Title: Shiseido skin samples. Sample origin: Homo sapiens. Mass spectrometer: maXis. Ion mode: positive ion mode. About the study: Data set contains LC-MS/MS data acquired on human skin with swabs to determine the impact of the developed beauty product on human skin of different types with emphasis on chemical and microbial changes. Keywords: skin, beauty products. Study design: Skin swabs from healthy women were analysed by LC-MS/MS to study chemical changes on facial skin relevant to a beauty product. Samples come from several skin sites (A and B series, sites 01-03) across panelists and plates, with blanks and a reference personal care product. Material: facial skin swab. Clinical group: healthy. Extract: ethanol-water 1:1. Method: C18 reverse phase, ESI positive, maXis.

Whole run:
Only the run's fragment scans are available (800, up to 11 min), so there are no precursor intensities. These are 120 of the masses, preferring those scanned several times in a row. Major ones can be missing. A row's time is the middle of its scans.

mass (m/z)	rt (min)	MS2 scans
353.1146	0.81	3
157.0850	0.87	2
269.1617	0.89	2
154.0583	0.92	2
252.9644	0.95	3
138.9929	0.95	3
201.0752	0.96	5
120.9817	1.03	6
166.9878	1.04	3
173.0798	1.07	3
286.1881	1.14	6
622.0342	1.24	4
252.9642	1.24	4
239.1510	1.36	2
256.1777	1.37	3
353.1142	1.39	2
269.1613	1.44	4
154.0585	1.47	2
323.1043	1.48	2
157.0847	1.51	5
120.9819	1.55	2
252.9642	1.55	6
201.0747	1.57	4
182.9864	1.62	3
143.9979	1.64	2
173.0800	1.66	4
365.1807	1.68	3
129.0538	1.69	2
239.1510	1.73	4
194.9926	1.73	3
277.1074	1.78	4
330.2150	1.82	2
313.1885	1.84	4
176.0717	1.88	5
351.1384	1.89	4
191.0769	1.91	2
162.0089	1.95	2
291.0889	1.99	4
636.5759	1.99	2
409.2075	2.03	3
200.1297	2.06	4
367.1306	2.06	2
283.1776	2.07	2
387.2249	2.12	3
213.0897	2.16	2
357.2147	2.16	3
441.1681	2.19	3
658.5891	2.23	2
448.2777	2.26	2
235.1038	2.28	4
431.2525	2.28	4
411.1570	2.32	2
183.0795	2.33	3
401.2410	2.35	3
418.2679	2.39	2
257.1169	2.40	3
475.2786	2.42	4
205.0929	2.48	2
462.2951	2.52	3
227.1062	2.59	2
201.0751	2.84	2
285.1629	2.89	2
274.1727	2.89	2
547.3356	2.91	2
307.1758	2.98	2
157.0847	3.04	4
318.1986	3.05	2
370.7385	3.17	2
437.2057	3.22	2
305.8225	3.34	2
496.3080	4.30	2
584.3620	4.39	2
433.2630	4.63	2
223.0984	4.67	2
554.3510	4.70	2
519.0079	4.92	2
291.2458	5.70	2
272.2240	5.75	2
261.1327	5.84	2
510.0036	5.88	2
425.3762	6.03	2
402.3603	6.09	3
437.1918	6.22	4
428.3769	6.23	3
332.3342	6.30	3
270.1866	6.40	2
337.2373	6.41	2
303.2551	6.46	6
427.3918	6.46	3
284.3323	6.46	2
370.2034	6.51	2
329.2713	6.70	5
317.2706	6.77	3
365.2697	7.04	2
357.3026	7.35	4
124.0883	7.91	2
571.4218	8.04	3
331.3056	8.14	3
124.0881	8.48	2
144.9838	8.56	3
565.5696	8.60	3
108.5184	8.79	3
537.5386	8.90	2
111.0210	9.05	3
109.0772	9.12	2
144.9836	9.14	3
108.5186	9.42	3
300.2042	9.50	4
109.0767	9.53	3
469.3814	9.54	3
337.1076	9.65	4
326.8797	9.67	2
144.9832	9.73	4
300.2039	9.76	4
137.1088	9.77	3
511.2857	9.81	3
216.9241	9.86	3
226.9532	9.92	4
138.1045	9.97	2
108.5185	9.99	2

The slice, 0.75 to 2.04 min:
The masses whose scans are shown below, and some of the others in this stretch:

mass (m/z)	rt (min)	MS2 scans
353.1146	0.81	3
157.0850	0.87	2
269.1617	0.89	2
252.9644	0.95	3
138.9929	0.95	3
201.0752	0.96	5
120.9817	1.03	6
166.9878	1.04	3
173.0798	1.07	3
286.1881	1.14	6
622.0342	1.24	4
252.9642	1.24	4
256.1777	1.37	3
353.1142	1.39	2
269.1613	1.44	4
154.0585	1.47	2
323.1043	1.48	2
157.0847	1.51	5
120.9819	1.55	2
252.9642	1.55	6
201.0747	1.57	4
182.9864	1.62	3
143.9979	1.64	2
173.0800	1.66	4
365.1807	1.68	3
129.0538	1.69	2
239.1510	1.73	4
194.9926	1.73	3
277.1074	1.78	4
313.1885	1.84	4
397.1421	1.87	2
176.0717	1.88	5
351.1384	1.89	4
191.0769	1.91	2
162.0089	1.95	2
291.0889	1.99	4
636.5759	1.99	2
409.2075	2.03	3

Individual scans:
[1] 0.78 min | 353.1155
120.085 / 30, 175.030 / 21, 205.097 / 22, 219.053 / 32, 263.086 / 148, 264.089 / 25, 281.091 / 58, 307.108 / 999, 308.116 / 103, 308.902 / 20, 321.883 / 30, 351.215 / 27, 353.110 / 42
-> Candidate ion formulas, none certain: C16H21N2O5S+ 0.38. Losses from the precursor: CH2O2 to 307.108.

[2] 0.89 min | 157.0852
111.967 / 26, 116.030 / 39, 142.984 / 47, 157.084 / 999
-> Likely inorganic or metal-containing ion. This scan alone may not settle the call. Confidence 0.68.

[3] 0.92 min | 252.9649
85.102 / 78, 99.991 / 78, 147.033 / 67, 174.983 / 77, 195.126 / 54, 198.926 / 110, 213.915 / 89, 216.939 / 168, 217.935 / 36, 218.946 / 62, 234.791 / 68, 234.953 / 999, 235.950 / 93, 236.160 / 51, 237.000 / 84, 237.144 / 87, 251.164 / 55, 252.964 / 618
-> Likely inorganic or metal-containing ion. Confidence 0.80.

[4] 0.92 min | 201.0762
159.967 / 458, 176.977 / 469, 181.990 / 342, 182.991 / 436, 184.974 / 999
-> Likely inorganic or metal-containing ion. This scan alone may not settle the call. Confidence 0.78.

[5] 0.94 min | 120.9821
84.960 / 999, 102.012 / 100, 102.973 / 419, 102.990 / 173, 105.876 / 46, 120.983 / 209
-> Likely inorganic or metal-containing ion. This scan alone may not settle the call. Confidence 0.76.

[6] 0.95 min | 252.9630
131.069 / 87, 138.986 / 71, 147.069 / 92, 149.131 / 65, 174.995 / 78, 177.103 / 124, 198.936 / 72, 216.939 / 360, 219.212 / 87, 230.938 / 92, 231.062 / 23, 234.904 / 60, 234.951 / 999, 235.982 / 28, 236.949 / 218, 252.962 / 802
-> Likely inorganic or metal-containing ion. Confidence 0.80.

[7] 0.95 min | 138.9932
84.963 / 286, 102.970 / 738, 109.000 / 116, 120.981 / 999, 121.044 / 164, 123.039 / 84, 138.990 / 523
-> Reads as calcium adduct ion (CaCH7O5+). Confidence 0.79.

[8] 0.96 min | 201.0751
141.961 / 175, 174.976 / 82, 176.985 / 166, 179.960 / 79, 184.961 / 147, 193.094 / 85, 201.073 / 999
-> Likely inorganic or metal-containing ion. This scan alone may not settle the call. Confidence 0.78.

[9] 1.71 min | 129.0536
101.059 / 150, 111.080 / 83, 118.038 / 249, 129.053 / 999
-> Ion formula probably C6H9O3+. This scan alone may not settle the call.

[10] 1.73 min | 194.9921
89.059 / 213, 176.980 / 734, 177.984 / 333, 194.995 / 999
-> Likely inorganic or metal-containing ion. Confidence 0.80.

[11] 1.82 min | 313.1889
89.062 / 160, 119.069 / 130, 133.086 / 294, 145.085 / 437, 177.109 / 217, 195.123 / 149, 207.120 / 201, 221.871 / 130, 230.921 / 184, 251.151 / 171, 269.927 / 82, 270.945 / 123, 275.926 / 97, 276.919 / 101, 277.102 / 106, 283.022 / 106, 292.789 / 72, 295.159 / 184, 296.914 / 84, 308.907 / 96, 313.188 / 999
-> Ion formula probably C13H29O8+.

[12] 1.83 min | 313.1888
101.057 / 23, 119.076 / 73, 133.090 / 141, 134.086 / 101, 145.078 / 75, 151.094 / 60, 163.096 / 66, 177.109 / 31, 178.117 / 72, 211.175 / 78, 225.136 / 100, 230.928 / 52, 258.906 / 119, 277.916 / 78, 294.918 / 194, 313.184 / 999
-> Ion formula probably C13H29O8+. This scan alone may not settle the call.

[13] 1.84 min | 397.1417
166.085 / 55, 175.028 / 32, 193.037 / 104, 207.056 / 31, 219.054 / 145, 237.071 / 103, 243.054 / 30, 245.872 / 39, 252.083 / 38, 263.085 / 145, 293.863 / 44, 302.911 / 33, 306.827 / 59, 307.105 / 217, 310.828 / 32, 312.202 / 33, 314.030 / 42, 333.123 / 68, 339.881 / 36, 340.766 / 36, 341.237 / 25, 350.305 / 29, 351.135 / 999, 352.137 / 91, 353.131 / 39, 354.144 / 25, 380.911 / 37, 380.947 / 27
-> Candidate ion formulas, none certain: C18H25N2O6S+ 0.22. Losses from the precursor: CH2O2 to 351.135.

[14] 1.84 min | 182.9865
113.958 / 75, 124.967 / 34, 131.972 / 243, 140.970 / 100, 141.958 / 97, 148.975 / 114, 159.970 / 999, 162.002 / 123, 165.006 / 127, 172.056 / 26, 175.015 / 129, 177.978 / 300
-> Likely inorganic or metal-containing ion. Confidence 0.80.

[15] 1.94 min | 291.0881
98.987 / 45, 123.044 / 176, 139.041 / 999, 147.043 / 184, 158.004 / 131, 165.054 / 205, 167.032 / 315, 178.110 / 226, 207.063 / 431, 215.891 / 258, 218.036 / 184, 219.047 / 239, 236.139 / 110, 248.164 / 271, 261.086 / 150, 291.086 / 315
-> Ion formula C15H15O6+; adduct and structure open.

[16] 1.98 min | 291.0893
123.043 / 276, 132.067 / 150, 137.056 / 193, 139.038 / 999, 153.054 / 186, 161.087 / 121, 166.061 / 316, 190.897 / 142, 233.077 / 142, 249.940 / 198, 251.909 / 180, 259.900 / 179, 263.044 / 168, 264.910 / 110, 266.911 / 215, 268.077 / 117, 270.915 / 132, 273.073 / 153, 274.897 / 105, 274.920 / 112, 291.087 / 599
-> Ion formula C15H15O6+; adduct and structure open. This scan alone may not settle the call.

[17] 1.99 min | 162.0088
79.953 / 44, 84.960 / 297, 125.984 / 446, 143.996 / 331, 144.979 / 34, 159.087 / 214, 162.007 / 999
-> Likely metal adduct ion. Confidence 0.53.

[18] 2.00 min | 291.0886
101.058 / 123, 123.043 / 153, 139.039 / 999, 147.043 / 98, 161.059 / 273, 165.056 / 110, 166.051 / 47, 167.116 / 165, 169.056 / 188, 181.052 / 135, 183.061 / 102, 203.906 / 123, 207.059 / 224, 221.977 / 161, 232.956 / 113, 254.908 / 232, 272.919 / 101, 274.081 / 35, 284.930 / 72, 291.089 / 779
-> Likely formula C15H14O6 ([M+H]+, ion C15H15O6+). Confidence 0.86. Likely class: Flavonoids.
Peak formulas, by exact mass:
  291.089 C15H15O6+ (precursor)
  181.052 C9H9O4+
  165.056 C9H9O3+
  161.059 C10H9O2+
  147.043 C9H7O2+
  139.039 C7H7O3+
  123.043 C7H7O2+
  101.058 C5H9O2+
Ranked candidates for C15H14O6 [M+H]+:
  epicatechin, Oc1cc(O)c2c(c1)OC(c1ccc(O)c(O)c1)C(O)C2: 0.19
  3`,4,4`,5,7-Pentahydroxyflavan, Oc1cc(O)c2c(c1)OC(c1ccc(O)c(O)c1)CC2O: 0.05
  not listed: 0.76

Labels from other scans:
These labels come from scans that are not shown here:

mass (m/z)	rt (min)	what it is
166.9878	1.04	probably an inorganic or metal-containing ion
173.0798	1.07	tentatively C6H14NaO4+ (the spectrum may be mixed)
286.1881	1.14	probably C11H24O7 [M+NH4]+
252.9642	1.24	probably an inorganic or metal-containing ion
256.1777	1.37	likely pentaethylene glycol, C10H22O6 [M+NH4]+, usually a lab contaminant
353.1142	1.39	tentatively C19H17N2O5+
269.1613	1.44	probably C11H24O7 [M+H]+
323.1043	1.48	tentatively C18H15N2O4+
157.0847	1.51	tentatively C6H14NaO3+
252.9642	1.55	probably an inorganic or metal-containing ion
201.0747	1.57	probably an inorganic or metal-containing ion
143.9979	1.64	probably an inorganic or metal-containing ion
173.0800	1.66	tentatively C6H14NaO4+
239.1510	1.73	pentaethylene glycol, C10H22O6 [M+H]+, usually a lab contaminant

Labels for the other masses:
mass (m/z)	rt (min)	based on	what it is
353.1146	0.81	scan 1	no label
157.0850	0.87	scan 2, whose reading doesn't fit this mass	no label
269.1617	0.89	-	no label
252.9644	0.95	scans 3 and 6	probably an inorganic or metal-containing ion
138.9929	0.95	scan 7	probably a calcium adduct ion
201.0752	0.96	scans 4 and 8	probably an inorganic or metal-containing ion
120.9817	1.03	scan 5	probably an inorganic or metal-containing ion
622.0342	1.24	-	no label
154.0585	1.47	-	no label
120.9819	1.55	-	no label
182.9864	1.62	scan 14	probably an inorganic or metal-containing ion
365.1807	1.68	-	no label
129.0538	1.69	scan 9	tentatively C6H9O3+
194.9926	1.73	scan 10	probably an inorganic or metal-containing ion
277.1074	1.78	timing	probably [M+K]+ of the molecule that gives 239.1510 (pentaethylene glycol), usually a lab contaminant
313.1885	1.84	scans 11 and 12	tentatively C13H29O8+, in a PEG-type series, so probably a contaminant
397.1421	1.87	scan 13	no label
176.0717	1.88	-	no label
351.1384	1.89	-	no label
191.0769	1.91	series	probably a PEG-type polymer or detergent, one of a series with steps of C2H4O
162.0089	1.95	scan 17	probably a metal adduct ion
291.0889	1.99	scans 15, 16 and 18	probably C15H14O6 [M+H]+
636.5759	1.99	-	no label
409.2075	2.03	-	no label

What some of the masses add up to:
- At 1.73 min, 2 masses probably come from one molecule, pentaethylene glycol (C10H22O6), usually a lab contaminant: 239.1510 [M+H]+ and 277.1074 [M+K]+.